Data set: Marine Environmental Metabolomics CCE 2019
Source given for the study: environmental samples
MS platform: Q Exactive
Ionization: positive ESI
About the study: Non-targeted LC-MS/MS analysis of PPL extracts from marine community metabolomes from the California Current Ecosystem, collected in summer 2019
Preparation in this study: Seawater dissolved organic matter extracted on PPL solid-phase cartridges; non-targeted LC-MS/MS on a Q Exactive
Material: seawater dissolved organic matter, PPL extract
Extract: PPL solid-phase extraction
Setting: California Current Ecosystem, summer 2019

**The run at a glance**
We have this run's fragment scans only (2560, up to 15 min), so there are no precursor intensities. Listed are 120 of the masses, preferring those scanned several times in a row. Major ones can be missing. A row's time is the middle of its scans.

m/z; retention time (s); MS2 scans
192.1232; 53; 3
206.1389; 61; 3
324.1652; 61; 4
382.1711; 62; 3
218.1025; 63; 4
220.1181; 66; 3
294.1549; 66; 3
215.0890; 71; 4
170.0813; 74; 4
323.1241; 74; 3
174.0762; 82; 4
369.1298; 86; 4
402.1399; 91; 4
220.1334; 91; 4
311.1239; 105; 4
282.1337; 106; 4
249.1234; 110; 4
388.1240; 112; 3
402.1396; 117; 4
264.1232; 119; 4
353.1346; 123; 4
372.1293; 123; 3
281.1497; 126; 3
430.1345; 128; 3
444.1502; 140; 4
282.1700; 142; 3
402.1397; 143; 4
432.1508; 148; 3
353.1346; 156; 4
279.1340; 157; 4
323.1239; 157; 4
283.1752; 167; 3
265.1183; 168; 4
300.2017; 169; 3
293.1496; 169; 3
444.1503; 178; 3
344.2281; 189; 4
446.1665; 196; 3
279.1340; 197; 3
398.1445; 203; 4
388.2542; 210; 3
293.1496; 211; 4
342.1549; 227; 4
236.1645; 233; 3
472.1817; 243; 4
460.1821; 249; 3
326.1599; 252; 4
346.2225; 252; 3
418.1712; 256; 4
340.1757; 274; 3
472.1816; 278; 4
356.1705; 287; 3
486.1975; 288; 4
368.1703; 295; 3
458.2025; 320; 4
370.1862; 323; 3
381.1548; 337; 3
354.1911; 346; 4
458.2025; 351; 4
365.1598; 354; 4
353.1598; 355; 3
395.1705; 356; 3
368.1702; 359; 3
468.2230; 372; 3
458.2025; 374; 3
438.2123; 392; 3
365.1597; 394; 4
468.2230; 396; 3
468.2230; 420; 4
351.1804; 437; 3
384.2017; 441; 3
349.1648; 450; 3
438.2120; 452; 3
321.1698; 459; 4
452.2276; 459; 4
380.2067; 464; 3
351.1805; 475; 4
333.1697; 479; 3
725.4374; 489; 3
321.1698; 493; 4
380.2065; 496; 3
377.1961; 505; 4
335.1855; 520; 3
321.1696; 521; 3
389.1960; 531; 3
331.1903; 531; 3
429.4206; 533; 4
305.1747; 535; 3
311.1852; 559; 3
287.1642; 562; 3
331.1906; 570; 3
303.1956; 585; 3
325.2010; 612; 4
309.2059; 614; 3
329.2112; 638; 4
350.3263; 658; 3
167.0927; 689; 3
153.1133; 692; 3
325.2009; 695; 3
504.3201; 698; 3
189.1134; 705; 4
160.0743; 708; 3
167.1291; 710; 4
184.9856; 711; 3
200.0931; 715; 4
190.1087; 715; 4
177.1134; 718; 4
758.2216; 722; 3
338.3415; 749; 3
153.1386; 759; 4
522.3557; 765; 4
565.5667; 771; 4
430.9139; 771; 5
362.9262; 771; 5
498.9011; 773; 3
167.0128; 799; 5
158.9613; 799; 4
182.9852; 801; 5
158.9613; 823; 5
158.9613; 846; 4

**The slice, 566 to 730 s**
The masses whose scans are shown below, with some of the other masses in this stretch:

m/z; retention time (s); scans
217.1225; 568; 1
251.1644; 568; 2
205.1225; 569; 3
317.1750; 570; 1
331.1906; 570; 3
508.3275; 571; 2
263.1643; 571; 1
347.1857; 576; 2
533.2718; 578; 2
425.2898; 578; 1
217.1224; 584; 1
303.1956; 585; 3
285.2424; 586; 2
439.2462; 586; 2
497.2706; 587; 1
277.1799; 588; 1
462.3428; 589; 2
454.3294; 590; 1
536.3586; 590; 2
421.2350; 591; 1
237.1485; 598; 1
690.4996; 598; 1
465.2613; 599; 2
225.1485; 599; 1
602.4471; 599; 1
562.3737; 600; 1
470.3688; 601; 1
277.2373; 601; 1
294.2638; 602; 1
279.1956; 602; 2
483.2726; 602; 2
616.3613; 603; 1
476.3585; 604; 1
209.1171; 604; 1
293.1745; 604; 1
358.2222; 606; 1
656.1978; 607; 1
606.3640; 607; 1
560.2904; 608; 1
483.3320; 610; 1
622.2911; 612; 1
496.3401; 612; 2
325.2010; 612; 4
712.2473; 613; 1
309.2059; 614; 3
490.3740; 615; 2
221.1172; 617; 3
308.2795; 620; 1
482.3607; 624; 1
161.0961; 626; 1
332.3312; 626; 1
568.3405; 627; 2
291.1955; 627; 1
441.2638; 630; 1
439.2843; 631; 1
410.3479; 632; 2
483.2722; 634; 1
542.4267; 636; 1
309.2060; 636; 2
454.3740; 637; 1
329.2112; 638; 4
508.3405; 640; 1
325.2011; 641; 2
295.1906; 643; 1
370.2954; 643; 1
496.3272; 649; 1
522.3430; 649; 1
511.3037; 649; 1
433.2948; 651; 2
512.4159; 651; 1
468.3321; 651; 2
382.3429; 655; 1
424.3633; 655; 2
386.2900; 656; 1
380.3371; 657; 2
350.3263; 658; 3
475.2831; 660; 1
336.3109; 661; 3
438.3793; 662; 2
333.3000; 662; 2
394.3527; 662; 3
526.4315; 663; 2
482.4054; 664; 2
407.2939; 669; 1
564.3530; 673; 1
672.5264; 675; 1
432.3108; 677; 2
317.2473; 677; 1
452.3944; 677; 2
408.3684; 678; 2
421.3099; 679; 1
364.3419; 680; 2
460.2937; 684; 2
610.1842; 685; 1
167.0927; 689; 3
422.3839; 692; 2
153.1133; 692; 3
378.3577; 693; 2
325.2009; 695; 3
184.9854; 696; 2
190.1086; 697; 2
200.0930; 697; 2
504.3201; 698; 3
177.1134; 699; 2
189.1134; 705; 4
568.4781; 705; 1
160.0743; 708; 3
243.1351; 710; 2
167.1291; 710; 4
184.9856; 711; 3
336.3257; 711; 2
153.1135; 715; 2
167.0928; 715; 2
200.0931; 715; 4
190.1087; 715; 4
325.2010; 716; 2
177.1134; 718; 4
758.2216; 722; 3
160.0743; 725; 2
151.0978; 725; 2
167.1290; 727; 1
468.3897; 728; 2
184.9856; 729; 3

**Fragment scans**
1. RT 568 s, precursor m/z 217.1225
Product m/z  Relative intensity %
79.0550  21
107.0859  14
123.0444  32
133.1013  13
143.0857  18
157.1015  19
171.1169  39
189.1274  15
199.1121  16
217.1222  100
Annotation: Ion formula C14H17O2+; adduct and structure open. Confidence 1.00.
Fragment ions:
- 79.0550 = C6H7+ (C8H10O2 lost)
- 107.0859 = C8H11+ (C6H6O2 lost)
- 123.0444 = C7H7O2+ (C7H10 lost)
- 133.1013 = C10H13+ (C4H4O2 lost)
- 143.0857 = C11H11+ (C3H6O2 lost)
- 157.1015 = C12H13+ (C2H4O2 lost)
- 171.1169 = C13H15+ (CH2O2 lost)
- 189.1274 = C13H17O+ (CO lost)
- 199.1121 = C14H15O+ (H2O lost)
- 217.1222 = C14H17O2+ (precursor)

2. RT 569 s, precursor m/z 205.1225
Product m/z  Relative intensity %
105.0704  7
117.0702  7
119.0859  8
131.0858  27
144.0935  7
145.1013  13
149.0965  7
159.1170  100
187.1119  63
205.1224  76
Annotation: Ion formula C13H17O2+; adduct and structure open. Confidence 1.00.
Fragment ions:
- 105.0704 = C8H9+ (C5H8O2 lost)
- 117.0702 = C9H9+ (C4H8O2 lost)
- 119.0859 = C9H11+ (C4H6O2 lost)
- 131.0858 = C10H11+ (C3H6O2 lost)
- 149.0965 = C10H13O+ (C3H4O lost)
- 159.1170 = C12H15+ (CH2O2 lost)
- 187.1119 = C13H15O+ (H2O lost)
- 205.1224 = C13H17O2+ (precursor)

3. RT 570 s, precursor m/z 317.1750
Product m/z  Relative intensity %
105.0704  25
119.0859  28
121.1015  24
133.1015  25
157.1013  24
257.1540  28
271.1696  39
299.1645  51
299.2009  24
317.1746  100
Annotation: Ion formula C19H25O4+; adduct and structure open. Confidence 1.00.
Fragment ions:
- 105.0704 = C8H9+
- 119.0859 = C9H11+ (C10H14O4 lost)
- 121.1015 = C9H13+ (C10H12O4 lost)
- 133.1015 = C10H13+ (C9H12O4 lost)
- 157.1013 = C12H13+ (C7H12O4 lost)
- 257.1540 = C17H21O2+ (C2H4O2 lost)
- 271.1696 = C18H23O2+ (CH2O2 lost)
- 299.1645 = C19H23O3+ (H2O lost)
- 317.1746 = C19H25O4+ (precursor)

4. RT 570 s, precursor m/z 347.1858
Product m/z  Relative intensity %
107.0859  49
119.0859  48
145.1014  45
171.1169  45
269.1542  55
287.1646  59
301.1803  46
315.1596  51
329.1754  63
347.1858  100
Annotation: Ion formula C20H27O5+; adduct and structure open. Confidence 1.00.
Fragment ions:
- 107.0859 = C8H11+
- 119.0859 = C9H11+
- 171.1169 = C13H15+ (C7H12O5 lost)
- 269.1542 = C18H21O2+ (C2H6O3 lost)
- 287.1646 = C18H23O3+ (C2H4O2 lost)
- 301.1803 = C19H25O3+ (CH2O2 lost)
- 315.1596 = C19H23O4+ (CH4O lost)
- 329.1754 = C20H25O4+ (H2O lost)
- 347.1858 = C20H27O5+ (precursor)

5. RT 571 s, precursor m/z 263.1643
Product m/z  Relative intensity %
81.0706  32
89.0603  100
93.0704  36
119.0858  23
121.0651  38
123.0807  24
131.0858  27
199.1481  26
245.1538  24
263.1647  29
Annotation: Ion C16H23O3+, likely [M+H]+ of C16H22O3; structure open. Confidence 0.77.
Structure candidates for C16H24O4 [M+H-H2O]+, most likely first:
- CC1CCCC=CC2CC(O)CC2C(O)C=CC(=O)O1, p=0.17
- other, p=0.83
Fragment ions:
- 81.0706 = C6H9+ (C10H14O3 lost)
- 93.0704 = C7H9+ (C9H14O3 lost)
- 119.0858 = C9H11+ (C7H12O3 lost)
- 121.0651 = C8H9O+ (C8H14O2 lost)
- 123.0807 = C8H11O+ (C8H12O2 lost)
- 131.0858 = C10H11+ (C6H12O3 lost)
- 199.1481 = C15H19+ (CH2O2 + H2O lost)
- 245.1538 = C16H21O2+ (H2O lost)
- 263.1647 = C16H23O3+ (precursor)

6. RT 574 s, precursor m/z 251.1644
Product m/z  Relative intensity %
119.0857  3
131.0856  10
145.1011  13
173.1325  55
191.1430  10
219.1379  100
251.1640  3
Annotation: Ion C15H23O3+, likely [M+H]+ of C15H22O3; structure open. Confidence 0.96.
Structure candidates for C15H22O3 [M+H]+, most likely first:
- C=C1C2CCC(C)(C)C1CCC(=O)C2C(=O)OC, p=0.06
- 3-(2-adamantyl)-2-(methoxymethyl)prop-2-enoic acid, COCC(=CC1C2CC3CC(C2)CC1C3)C(=O)O, p=0.04
- other, p=0.90
Fragment ions:
- 131.0856 = C10H11+ (C5H12O3 lost)
- 173.1325 = C13H17+ (C2H6O3 lost)
- 191.1430 = C13H19O+ (C2H4O2 lost)
- 219.1379 = C14H19O2+ (CH4O lost)
- 251.1640 = C15H23O3+ (precursor)

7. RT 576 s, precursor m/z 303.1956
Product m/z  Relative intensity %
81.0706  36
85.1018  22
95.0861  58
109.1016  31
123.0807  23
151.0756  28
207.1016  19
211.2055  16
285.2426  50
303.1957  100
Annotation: Ion formula C19H27O3+; adduct and structure open. Confidence 1.00.
Fragment ions:
- 81.0706 = C6H9+
- 85.1018 = C6H13+
- 95.0861 = C7H11+
- 109.1016 = C8H13+ (C11H14O3 lost)
- 123.0807 = C8H11O+ (C11H16O2 lost)
- 151.0756 = C9H11O2+ (C10H16O lost)
- 207.1016 = C12H15O3+ (C7H12 lost)
- 303.1957 = C19H27O3+ (precursor)

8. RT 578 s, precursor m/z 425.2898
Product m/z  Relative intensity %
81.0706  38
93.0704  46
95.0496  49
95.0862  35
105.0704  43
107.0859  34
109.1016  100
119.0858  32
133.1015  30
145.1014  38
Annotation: Ion C24H41O6+, likely [M+H]+ of C24H40O6; structure open. Confidence 0.87.
Fragment ions:
- 81.0706 = C6H9+
- 93.0704 = C7H9+
- 95.0496 = C6H7O+
- 95.0862 = C7H11+
- 105.0704 = C8H9+
- 107.0859 = C8H11+
- 109.1016 = C8H13+
- 119.0858 = C9H11+
- 133.1015 = C10H13+

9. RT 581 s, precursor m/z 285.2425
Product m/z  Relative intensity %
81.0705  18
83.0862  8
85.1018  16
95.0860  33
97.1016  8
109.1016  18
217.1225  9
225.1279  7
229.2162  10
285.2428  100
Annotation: Ion formula C17H33O3+; adduct and structure open. Possibly formed in the source. Confidence 1.00.
Fragment ions:
- 81.0705 = C6H9+
- 83.0862 = C6H11+
- 85.1018 = C6H13+
- 95.0860 = C7H11+ (C10H22O3 lost)
- 97.1016 = C7H13+ (C10H20O3 lost)
- 109.1016 = C8H13+ (C9H20O3 lost)
- 229.2162 = C14H29O2+ (C3H4O lost)
- 285.2428 = C17H33O3+ (precursor)

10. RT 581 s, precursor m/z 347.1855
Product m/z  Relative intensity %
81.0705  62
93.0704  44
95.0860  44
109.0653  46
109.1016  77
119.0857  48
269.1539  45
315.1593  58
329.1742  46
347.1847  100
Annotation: Ion formula C20H27O5+; adduct and structure open. Confidence 1.00.
Fragment ions:
- 81.0705 = C6H9+
- 93.0704 = C7H9+
- 95.0860 = C7H11+
- 109.0653 = C7H9O+
- 109.1016 = C8H13+
- 119.0857 = C9H11+
- 269.1539 = C18H21O2+ (C2H6O3 lost)
- 347.1847 = C20H27O5+ (precursor)

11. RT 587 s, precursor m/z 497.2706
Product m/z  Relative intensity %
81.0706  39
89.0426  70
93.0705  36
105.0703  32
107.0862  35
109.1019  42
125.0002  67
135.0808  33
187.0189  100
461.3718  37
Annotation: Fragments with one fitting formula: 135.0808 C9H11O+, 109.1019 C8H13+, 107.0862 C8H11+, 105.0703 C8H9+, 93.0705 C7H9+, 81.0706 C6H9+.

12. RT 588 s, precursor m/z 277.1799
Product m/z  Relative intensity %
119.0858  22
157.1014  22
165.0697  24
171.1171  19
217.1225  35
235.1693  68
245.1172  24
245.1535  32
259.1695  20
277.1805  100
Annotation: Ion formula C17H25O3+; adduct and structure open. Confidence 1.00.
Fragment ions:
- 119.0858 = C9H11+ (C8H14O3 lost)
- 157.1014 = C12H13+ (C5H12O3 lost)
- 171.1171 = C13H15+ (C4H10O3 lost)
- 217.1225 = C14H17O2+ (C3H8O lost)
- 235.1693 = C15H23O2+ (C2H2O lost)
- 259.1695 = C17H23O2+ (H2O lost)
- 277.1805 = C17H25O3+ (precursor)

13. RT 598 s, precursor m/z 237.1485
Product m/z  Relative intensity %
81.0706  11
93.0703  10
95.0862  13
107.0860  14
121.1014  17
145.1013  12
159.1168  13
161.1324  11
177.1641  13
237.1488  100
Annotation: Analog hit: 3a-hydroxy-3,5a,9-trimethyl-2H,3H,3aH,4H,5H,5aH,6H,7H,8H,9bH-naphtho[1,2-b]furan-2-one | CC1=C2C3OC(=O)C(C)C3(O)CCC2(C)CCC1 | [M+H]+ | delta -14.0157 | -CH2. Ion C14H21O3+, neutral C14H20O3. Treat the relationship as a lead only.
Fragment ions:
- 81.0706 = C6H9+ (C8H12O3 lost)
- 93.0703 = C7H9+ (C7H12O3 lost)
- 95.0862 = C7H11+ (C7H10O3 lost)
- 107.0860 = C8H11+ (C6H10O3 lost)
- 121.1014 = C9H13+ (C5H8O3 lost)
- 159.1168 = C12H15+ (C2H6O3 lost)
- 161.1324 = C12H17+ (C2H4O3 lost)
- 237.1488 = C14H21O3+ (precursor)

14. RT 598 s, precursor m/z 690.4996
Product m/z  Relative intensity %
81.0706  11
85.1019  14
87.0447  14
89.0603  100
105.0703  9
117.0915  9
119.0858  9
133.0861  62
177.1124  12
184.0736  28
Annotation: Ion C33H72NO13+, likely [M+NH4]+ of C33H68O13; structure open. Confidence 0.93. Class: Organooxygen compounds.
Structure candidates for C33H68O13 [M+NH4]+, most likely first:
- CCCCCCCCCOCCOCCOCCOCCOCCOCCOCCOCCOCCOCCOCCOCCO, p=0.49
- other, p=0.51
Fragment ions:
- 81.0706 = C6H9+
- 85.1019 = C6H13+
- 87.0447 = C4H7O2+
- 89.0603 = C4H9O2+
- 105.0703 = C8H9+
- 117.0915 = C6H13O2+
- 119.0858 = C9H11+
- 133.0861 = C6H13O3+
- 177.1124 = C8H17O4+

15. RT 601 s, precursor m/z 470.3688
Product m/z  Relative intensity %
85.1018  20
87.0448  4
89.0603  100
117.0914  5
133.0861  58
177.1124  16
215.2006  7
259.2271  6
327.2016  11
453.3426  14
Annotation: [M+NH4]+ of C23H48O8; best candidate, uncertain: CCCCCCCCCOCCOCCOCCOCCOCCOCCOCCO. Confidence 0.62.
Structure candidates for C23H48O8 [M+NH4]+, most likely first:
- CCCCCCCCCOCCOCCOCCOCCOCCOCCOCCO, p=0.62
- other, p=0.38
Fragment ions:
- 85.1018 = C6H13+
- 89.0603 = C4H9O2+
- 117.0914 = C6H13O2+
- 133.0861 = C6H13O3+
- 177.1124 = C8H17O4+
- 215.2006 = C13H27O2+

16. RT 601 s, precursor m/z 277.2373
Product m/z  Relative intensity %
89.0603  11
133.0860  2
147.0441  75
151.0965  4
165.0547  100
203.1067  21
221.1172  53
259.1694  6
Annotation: Ion formula C15H33O4+; adduct and structure open. Some main peaks are unassigned, so the spectrum may be mixed.

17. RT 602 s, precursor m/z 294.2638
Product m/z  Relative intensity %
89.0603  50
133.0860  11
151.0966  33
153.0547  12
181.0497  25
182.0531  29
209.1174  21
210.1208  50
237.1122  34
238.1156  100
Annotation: Ion C15H36NO4+, likely [M+NH4]+ of C15H32O4; structure open. Some main peaks are unassigned, so the spectrum may be mixed.

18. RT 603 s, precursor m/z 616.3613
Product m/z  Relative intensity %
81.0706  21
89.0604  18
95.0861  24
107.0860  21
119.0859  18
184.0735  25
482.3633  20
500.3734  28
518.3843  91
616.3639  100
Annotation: Ion C31H55NO9P+, likely [M+H]+ of C31H54NO9P; structure open. Another ion of the same compound would help confirm this. Confidence 0.71.
Fragment ions:
- 81.0706 = C6H9+
- 95.0861 = C7H11+
- 107.0860 = C8H11+
- 119.0859 = C9H11+
- 184.0735 = C5H15NO4P+
- 616.3639 = C31H55NO9P+ (precursor)

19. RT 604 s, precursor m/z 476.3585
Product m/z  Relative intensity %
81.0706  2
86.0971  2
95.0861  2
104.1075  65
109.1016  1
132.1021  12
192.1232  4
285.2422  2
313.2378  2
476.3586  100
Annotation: Ion C25H50NO7+, likely [M+H]+ of C25H49NO7; structure open. Confidence 0.71.
Structure candidates for C25H49NO7 [M+H]+, most likely first:
- CCCCCCCCCCCCCCC(=O)OCC(O)COC(OCC[N+](C)(C)C)C(=O)[O-], p=0.46
- other, p=0.54
Fragment ions:
- 104.1075 = C5H14NO+
- 132.1021 = C6H14NO2+
- 192.1232 = C8H18NO4+
- 476.3586 = C25H50NO7+ (precursor)

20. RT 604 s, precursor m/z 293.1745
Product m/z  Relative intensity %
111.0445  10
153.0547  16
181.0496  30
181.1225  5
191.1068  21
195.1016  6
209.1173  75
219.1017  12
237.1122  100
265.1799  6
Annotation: Ion C17H25O4+, likely [M+H]+ of C17H24O4; structure open. Confidence 0.83.
Fragment ions:
- 111.0445 = C6H7O2+ (C11H18O2 lost)
- 153.0547 = C8H9O3+ (C9H16O lost)
- 181.0496 = C9H9O4+ (C8H16 lost)
- 181.1225 = C11H17O2+ (C6H8O2 lost)
- 191.1068 = C12H15O2+ (C5H10O2 lost)
- 195.1016 = C11H15O3+ (C6H10O lost)
- 209.1173 = C12H17O3+ (C5H8O lost)
- 219.1017 = C13H15O3+ (C4H10O lost)
- 237.1122 = C13H17O4+ (C4H8 lost)
- 265.1799 = C16H25O3+ (CO lost)

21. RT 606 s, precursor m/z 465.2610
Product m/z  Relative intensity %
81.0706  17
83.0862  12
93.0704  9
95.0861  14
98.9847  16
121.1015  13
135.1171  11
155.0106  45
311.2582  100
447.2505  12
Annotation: Best ion formula, uncertain: C22H42O8P+. Confidence 0.81.
Fragment ions:
- 81.0706 = C6H9+
- 83.0862 = C6H11+
- 93.0704 = C7H9+
- 95.0861 = C7H11+
- 98.9847 = H4O4P+
- 121.1015 = C9H13+
- 135.1171 = C10H15+
- 155.0106 = C3H8O5P+

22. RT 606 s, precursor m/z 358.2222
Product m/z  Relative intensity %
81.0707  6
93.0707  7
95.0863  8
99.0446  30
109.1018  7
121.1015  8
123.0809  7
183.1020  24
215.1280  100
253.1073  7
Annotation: Ion C18H32NO6+, likely [M+NH4]+ of C18H28O6; structure open. This scan alone may not settle the call. Confidence 0.82.
Fragment ions:
- 81.0707 = C6H9+
- 93.0707 = C7H9+
- 95.0863 = C7H11+
- 99.0446 = C5H7O2+
- 109.1018 = C8H13+
- 121.1015 = C9H13+
- 123.0809 = C8H11O+
- 183.1020 = C10H15O3+ (C8H17NO3 lost)
- 215.1280 = C11H19O4+ (C7H13NO2 lost)

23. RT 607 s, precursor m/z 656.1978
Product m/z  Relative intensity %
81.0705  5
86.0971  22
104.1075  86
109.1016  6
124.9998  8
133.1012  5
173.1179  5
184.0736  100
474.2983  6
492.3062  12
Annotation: Ranked ion formulas (unconfirmed): C32H34NO14+, score 0.86. Top candidate: [M+H]+ of C32H33NO14. Assuming C32H34NO14+: assigned ions: 173.1179 C9H17O3+, 133.1012 C10H13+, 109.1016 C8H13+, 104.1075 C5H14NO+, 86.0971 C5H12N+, 81.0705 C6H9+.

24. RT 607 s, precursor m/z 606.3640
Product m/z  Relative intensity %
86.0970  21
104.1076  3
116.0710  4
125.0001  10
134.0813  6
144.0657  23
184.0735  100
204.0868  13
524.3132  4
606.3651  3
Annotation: Fragments with one fitting formula: 144.0657 C6H10NO3+, 134.0813 C5H12NO3+, 86.0970 C5H12N+.

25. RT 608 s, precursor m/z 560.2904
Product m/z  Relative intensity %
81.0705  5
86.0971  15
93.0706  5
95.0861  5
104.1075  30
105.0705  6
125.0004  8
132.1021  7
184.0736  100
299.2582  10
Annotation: Fragments with one fitting formula: 132.1021 C6H14NO2+, 105.0705 C8H9+, 104.1075 C5H14NO+, 95.0861 C7H11+, 93.0706 C7H9+, 86.0971 C5H12N+, 81.0705 C6H9+.

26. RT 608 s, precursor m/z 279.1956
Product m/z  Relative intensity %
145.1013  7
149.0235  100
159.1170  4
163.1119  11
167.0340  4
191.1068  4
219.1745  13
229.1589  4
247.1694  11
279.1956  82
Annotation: Ion formula C17H27O3+; adduct and structure open.

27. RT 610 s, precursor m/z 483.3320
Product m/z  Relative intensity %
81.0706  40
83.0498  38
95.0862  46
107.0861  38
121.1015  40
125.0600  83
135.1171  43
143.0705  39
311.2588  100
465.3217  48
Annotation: Ion formula C27H47O7+; adduct and structure open. Confidence 0.99.
Fragment ions:
- 81.0706 = C6H9+
- 83.0498 = C5H7O+
- 95.0862 = C7H11+
- 107.0861 = C8H11+
- 121.1015 = C9H13+
- 125.0600 = C7H9O2+
- 135.1171 = C10H15+
- 143.0705 = C7H11O3+
- 311.2588 = C19H35O3+ (C8H12O4 lost)
- 465.3217 = C27H45O6+ (H2O lost)

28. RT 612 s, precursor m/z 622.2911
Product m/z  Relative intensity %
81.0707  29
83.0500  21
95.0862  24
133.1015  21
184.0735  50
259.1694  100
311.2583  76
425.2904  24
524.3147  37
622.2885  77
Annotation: Fragments with one fitting formula: 133.1015 C10H13+, 95.0862 C7H11+.

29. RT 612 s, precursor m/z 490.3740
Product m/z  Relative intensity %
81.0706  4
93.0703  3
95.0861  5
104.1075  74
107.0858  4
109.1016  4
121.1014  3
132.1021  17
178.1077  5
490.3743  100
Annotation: Tentatively LDGCC 16:0, CCCCCCCCCCCCCCCC(=O)OCC(O)COC(OCC[N+](C)(C)C)C(=O)[O-] or a related isomer (C26H51NO7, [M+H]+). Confidence 0.68.
Fragment ions:
- 81.0706 = C6H9+
- 93.0703 = C7H9+
- 95.0861 = C7H11+
- 104.1075 = C5H14NO+
- 107.0858 = C8H11+
- 109.1016 = C8H13+
- 121.1014 = C9H13+
- 132.1021 = C6H14NO2+
- 178.1077 = C7H16NO4+
- 490.3743 = C26H52NO7+ (precursor)

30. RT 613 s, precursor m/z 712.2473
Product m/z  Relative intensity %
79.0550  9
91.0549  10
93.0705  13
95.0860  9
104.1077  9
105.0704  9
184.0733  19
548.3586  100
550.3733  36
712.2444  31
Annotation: Fragments with one fitting formula: 105.0704 C8H9+, 104.1077 C5H14NO+, 95.0860 C7H11+, 93.0705 C7H9+, 91.0549 C7H7+.

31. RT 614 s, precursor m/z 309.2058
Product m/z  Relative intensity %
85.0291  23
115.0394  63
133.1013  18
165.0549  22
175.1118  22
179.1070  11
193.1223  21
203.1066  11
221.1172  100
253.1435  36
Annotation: Ion C18H29O4+, likely [M+H]+ of C18H28O4; structure open. Confidence 0.86.
Fragment ions:
- 85.0291 = C4H5O2+
- 115.0394 = C5H7O3+ (C13H22O lost)
- 133.1013 = C10H13+ (C8H16O4 lost)
- 165.0549 = C9H9O3+ (C9H20O lost)
- 175.1118 = C12H15O+ (C6H14O3 lost)
- 179.1070 = C11H15O2+ (C7H14O2 lost)
- 193.1223 = C12H17O2+ (C6H12O2 lost)
- 221.1172 = C13H17O3+ (C5H12O lost)
- 253.1435 = C14H21O4+ (C4H8 lost)

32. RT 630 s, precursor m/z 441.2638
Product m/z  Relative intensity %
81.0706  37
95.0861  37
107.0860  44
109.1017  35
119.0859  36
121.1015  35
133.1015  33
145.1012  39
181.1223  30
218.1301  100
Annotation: Ion formula C27H37O5+; adduct and structure open. Confidence 0.91.
Fragment ions:
- 81.0706 = C6H9+
- 95.0861 = C7H11+
- 107.0860 = C8H11+
- 109.1017 = C8H13+
- 119.0859 = C9H11+
- 121.1015 = C9H13+
- 133.1015 = C10H13+
- 181.1223 = C11H17O2+
- 218.1301 = C14H18O2+•

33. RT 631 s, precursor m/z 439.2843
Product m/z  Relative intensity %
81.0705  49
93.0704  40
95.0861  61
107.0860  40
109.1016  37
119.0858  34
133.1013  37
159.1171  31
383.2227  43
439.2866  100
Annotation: Ion C28H39O4+, likely [M+H]+ of C28H38O4; structure open. Confidence 0.78.
Fragment ions:
- 81.0705 = C6H9+
- 93.0704 = C7H9+
- 95.0861 = C7H11+
- 107.0860 = C8H11+
- 109.1016 = C8H13+
- 119.0858 = C9H11+
- 133.1013 = C10H13+
- 159.1171 = C12H15+
- 383.2227 = C24H31O4+ (C4H8 lost)
- 439.2866 = C28H39O4+ (precursor)

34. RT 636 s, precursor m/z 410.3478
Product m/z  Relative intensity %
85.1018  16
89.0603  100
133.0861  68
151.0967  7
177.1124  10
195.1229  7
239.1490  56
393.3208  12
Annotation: Ion C21H48NO6+, likely [M+NH4]+ of C21H44O6; structure open. Confidence 0.98. Class: Organooxygen compounds.
Structure candidates for C21H44O6 [M+NH4]+, most likely first:
- 2-[2-[2-[2-(2-undecoxyethoxy)ethoxy]ethoxy]ethoxy]ethanol, CCCCCCCCCCCOCCOCCOCCOCCOCCO, p=0.23
- CCCCCCCCCC(C)OCCOCCOCCOCCOCCO, p=0.13
- other, p=0.64
Fragment ions:
- 85.1018 = C6H13+
- 151.0967 = C6H15O4+
- 195.1229 = C8H19O5+
- 239.1490 = C10H23O6+ (C11H25N lost)

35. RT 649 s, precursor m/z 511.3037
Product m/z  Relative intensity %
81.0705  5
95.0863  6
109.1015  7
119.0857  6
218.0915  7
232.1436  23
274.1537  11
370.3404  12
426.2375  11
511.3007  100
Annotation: Fragments with one fitting formula: 119.0857 C9H11+, 109.1015 C8H13+, 95.0863 C7H11+, 81.0705 C6H9+.

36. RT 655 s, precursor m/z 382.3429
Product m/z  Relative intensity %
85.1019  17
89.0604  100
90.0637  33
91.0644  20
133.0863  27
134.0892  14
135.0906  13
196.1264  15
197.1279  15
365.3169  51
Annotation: Best ion formula, uncertain: C22H44N3O2+. Confidence 0.82.
Fragment ions:
- 85.1019 = C6H13+
- 365.3169 = C22H41N2O2+ (NH3 lost)

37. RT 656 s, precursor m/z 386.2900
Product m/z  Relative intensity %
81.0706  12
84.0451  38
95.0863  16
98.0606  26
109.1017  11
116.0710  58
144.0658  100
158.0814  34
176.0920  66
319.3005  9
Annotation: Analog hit: aminoadipic-acid-C14:0 | CCCCCCCCCCCCCC(=O)NC(CCCC(=O)O)C(=O)O | [M+H]+ | delta +14.0157 | +CH2. Formula C21H39NO5, [M+H]+. Reads as one more CH2 (methylated form or homolog). Treat the relationship as a lead only.
Fragment ions:
- 81.0706 = C6H9+
- 84.0451 = C4H6NO+
- 95.0863 = C7H11+
- 98.0606 = C5H8NO+
- 109.1017 = C8H13+
- 116.0710 = C5H10NO2+
- 144.0658 = C6H10NO3+
- 158.0814 = C7H12NO3+
- 176.0920 = C7H14NO4+

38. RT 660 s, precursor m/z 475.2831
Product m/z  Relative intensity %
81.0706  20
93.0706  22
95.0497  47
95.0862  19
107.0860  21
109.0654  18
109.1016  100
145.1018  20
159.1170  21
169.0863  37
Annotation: Ranked ion formulas (unconfirmed): C31H39O4+, score 0.53; C24H44O7P+, score 0.38. Top candidate: [M+H]+ of C31H38O4. Assuming C31H39O4+: fragment formulas: 169.0863 C9H13O3+, 159.1170 C12H15+, 109.1016 C8H13+, 109.0654 C7H9O+, 107.0860 C8H11+, 95.0862 C7H11+, 95.0497 C6H7O+, 93.0706 C7H9+, 81.0706 C6H9+.

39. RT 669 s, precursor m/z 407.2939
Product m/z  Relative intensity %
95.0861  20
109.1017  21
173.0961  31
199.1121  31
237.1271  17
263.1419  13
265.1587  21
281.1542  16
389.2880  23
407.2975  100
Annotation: Ion formula C28H39O2+; adduct and structure open. Confidence 0.97.
Fragment ions:
- 95.0861 = C7H11+
- 109.1017 = C8H13+
- 173.0961 = C12H13O+
- 199.1121 = C14H15O+
- 281.1542 = C19H21O2+ (C9H18 lost)
- 407.2975 = C28H39O2+ (precursor)

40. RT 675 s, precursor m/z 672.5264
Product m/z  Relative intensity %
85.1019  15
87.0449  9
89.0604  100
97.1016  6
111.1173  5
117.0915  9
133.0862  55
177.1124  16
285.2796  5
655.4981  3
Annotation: Ion C34H74NO11+, likely [M+NH4]+ of C34H70O11; structure open. Confidence 0.93.
Fragment ions:
- 85.1019 = C6H13+
- 87.0449 = C4H7O2+
- 89.0604 = C4H9O2+
- 97.1016 = C7H13+
- 111.1173 = C8H15+
- 117.0915 = C6H13O2+
- 133.0862 = C6H13O3+
- 177.1124 = C8H17O4+
- 285.2796 = C18H37O2+

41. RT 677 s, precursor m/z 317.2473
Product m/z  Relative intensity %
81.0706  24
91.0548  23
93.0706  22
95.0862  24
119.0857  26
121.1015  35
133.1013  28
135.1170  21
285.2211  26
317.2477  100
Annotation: Ion formula C21H33O2+; adduct and structure open. Confidence 1.00.
Fragment ions:
- 81.0706 = C6H9+
- 91.0548 = C7H7+
- 93.0706 = C7H9+
- 95.0862 = C7H11+
- 119.0857 = C9H11+ (C12H22O2 lost)
- 121.1015 = C9H13+ (C12H20O2 lost)
- 133.1013 = C10H13+ (C11H20O2 lost)
- 135.1170 = C10H15+ (C11H18O2 lost)
- 317.2477 = C21H33O2+ (precursor)

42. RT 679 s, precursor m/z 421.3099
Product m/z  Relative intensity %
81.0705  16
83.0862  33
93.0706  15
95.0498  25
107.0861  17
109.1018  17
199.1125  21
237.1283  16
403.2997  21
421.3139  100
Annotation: Ion formula C29H41O2+; adduct and structure open. Confidence 0.94.
Fragment ions:
- 81.0705 = C6H9+
- 83.0862 = C6H11+
- 93.0706 = C7H9+
- 95.0498 = C6H7O+
- 107.0861 = C8H11+
- 109.1018 = C8H13+
- 199.1125 = C14H15O+
- 237.1283 = C17H17O+ (C12H24O lost)
- 421.3139 = C29H41O2+ (precursor)

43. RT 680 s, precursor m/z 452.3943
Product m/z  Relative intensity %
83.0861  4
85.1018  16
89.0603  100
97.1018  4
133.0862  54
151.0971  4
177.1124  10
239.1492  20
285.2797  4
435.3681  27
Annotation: Ion C24H54NO6+, likely [M+NH4]+ of C24H50O6; structure open. Confidence 0.97. Class: Organooxygen compounds.
Structure candidates for C24H50O6 [M+NH4]+, most likely first:
- CCCCCCCCCCCCCCOCCOCCOCCOCCOCCO, p=0.54
- other, p=0.46
Fragment ions:
- 83.0861 = C6H11+
- 85.1018 = C6H13+
- 97.1018 = C7H13+
- 239.1492 = C10H23O6+

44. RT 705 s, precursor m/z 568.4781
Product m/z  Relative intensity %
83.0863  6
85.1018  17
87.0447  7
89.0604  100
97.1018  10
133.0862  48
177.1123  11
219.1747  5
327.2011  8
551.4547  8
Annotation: Tentatively CCCCCCCCCCCCCCCCOCCOCCOCCOCCOCCOCCOCCO or a related isomer (C30H62O8, [M+NH4]+). Confidence 0.69. Class: Organooxygen compounds.
Fragment ions:
- 83.0863 = C6H11+
- 85.1018 = C6H13+
- 87.0447 = C4H7O2+
- 97.1018 = C7H13+
- 219.1747 = C15H23O+
- 551.4547 = C30H63O8+ (NH3 lost)

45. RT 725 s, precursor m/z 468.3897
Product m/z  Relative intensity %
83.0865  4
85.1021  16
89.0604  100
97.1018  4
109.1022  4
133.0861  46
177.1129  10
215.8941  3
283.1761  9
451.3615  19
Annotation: Ion C24H54NO7+, likely [M+NH4]+ of C24H50O7; structure open. Confidence 0.81.
Structure candidates for C24H50O7 [M+NH4]+, most likely first:
- Hexaethylene glycol monododecyl ether, CCCCCCCCCCCCOCCOCCOCCOCCOCCOCCO, p=0.38
- CCCCCCCCCCC(C)OCCOCCOCCOCCOCCOCCO (in silico), p=0.05
- other, p=0.57
Fragment ions:
- 85.1021 = C6H13+
- 109.1022 = C8H13+
- 283.1761 = C12H27O7+ (C12H27N lost)

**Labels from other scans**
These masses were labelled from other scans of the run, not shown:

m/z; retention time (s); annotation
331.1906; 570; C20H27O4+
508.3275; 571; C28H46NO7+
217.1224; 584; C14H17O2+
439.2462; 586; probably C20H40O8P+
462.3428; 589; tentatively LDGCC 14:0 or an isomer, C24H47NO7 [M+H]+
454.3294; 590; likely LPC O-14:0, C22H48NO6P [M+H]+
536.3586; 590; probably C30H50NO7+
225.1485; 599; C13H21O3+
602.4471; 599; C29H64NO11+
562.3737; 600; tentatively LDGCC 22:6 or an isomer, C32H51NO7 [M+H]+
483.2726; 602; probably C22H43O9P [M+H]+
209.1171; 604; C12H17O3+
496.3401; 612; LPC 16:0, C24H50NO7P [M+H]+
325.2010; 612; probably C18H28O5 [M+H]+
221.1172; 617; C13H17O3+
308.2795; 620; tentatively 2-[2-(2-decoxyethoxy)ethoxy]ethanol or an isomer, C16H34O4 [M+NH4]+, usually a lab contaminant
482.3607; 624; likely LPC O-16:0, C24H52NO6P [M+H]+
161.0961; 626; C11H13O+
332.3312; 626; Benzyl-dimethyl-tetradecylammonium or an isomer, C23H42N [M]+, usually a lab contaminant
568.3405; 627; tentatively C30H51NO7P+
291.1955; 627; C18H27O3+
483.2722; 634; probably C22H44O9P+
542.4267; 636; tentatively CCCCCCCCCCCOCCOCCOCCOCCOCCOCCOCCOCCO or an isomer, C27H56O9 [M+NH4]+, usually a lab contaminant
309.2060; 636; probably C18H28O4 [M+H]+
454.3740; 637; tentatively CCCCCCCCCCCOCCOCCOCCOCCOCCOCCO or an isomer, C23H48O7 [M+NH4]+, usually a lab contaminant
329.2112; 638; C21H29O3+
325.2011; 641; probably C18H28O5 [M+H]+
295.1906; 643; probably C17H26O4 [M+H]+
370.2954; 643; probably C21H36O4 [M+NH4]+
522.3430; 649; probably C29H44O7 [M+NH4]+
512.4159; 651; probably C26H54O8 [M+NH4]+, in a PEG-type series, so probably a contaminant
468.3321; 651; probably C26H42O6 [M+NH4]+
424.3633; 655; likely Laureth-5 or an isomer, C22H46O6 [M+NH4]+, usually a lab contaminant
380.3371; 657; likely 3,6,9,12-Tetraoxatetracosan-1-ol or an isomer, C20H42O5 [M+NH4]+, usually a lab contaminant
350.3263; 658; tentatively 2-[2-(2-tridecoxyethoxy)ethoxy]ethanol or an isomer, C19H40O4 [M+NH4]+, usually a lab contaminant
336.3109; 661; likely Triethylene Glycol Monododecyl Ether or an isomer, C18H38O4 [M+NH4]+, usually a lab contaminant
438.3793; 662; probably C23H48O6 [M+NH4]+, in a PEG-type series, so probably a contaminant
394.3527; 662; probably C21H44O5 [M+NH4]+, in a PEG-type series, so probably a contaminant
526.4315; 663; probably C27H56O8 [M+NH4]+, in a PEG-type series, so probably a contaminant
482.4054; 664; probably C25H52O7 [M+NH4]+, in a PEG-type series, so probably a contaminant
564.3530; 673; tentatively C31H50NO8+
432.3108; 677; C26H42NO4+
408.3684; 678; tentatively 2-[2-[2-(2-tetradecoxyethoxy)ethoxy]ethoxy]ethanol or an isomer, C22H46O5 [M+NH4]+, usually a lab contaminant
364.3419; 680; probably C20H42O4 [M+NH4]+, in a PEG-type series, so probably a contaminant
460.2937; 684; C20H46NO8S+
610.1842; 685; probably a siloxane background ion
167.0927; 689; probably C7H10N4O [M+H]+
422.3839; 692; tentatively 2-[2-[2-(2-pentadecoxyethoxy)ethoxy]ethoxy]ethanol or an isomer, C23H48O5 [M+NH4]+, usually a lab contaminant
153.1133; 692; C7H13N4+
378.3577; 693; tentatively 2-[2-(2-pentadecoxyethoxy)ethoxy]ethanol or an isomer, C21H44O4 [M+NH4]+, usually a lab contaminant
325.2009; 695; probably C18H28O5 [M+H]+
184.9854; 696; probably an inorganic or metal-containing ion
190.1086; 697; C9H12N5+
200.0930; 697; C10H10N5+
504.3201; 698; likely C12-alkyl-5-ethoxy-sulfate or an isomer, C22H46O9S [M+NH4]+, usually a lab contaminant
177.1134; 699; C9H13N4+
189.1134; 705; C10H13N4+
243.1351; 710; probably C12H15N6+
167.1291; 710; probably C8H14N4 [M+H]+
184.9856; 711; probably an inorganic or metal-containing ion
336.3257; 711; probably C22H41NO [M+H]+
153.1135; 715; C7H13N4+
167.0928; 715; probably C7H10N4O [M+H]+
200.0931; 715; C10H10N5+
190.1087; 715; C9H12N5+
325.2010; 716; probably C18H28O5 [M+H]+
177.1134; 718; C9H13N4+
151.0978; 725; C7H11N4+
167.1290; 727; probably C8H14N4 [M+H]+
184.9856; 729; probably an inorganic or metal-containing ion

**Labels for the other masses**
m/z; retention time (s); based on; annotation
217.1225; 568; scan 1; C14H17O2+
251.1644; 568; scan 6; probably C15H22O3 [M+H]+
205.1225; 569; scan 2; C13H17O2+
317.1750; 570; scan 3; C19H25O4+
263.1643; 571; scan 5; probably C16H22O3 [M+H]+
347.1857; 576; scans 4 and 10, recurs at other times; C20H27O5+ (perhaps background, or a peak's tail)
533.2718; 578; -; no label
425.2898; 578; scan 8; probably C24H40O6 [M+H]+
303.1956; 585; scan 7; C19H27O3+
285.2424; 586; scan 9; C17H33O3+
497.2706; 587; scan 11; no label
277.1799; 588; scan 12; C17H25O3+
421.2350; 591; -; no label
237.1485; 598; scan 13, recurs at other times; probably C14H20O3 [M+H]+ (perhaps background, or a peak's tail)
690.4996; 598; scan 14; probably C33H68O13 [M+NH4]+
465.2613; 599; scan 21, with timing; probably [M+H-H2O]+ of the molecule that gives 483.2726 (C22H43O9P)
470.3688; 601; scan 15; tentatively CCCCCCCCCOCCOCCOCCOCCOCCOCCOCCO, C23H48O8 [M+NH4]+, usually a lab contaminant
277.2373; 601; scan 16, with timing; probably [M+H]+ of the molecule that gives 294.2638 (C15H32O4)
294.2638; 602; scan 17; probably C15H32O4 [M+NH4]+ (the spectrum may be mixed)
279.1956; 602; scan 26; probably C17H27O3+
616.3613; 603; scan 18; probably C31H54NO9P [M+H]+
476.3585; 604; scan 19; probably C25H49NO7 [M+H]+
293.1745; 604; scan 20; probably C17H24O4 [M+H]+
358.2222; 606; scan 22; probably C18H28O6 [M+NH4]+
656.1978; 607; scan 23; no label
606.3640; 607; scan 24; no label
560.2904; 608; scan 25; no label
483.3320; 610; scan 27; C27H47O7+
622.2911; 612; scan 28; no label
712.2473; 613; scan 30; no label
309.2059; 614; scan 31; probably C18H28O4 [M+H]+
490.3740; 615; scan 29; tentatively LDGCC 16:0 or an isomer, C26H51NO7 [M+H]+
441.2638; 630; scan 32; C27H37O5+
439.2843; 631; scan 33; probably C28H38O4 [M+H]+
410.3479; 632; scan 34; probably C21H44O6 [M+NH4]+, in a PEG-type series, so probably a contaminant
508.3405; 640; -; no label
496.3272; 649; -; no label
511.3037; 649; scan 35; no label
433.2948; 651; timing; probably [M+H-H2O]+ of the molecule that gives 468.3321 (C26H42O6)
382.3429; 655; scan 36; tentatively C22H44N3O2+
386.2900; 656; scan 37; probably C21H39NO5 [M+H]+
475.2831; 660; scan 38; no label
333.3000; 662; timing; probably [M+H]+ of the molecule that gives 350.3263 (tentatively 2-[2-(2-tridecoxyethoxy)ethoxy]ethanol or an isomer), usually a lab contaminant
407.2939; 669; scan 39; C28H39O2+
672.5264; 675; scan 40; probably C34H70O11 [M+NH4]+
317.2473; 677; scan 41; C21H33O2+
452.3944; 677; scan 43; probably C24H50O6 [M+NH4]+, in a PEG-type series, so probably a contaminant
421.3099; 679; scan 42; C29H41O2+
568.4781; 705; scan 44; tentatively CCCCCCCCCCCCCCCCOCCOCCOCCOCCOCCOCCOCCO or an isomer, C30H62O8 [M+NH4]+, usually a lab contaminant
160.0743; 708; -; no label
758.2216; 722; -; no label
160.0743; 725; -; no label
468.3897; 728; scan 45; probably C24H50O7 [M+NH4]+

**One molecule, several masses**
- At 602 s, 2 masses probably come from one molecule, C15H32O4: 294.2638 [M+NH4]+ and 277.2373 [M+H]+.
- At 602 s, 2 masses probably come from one molecule, C22H43O9P: 483.2726 [M+H]+ and 465.2613 [M+H-H2O]+.
- At 651 s, 2 masses probably come from one molecule, C26H42O6: 468.3321 [M+NH4]+ and 433.2948 [M+H-H2O]+.
- At 658 s, 2 masses probably come from one molecule, tentatively 2-[2-(2-tridecoxyethoxy)ethoxy]ethanol or an isomer (C19H40O4), usually a lab contaminant: 350.3263 [M+NH4]+ and 333.3000 [M+H]+.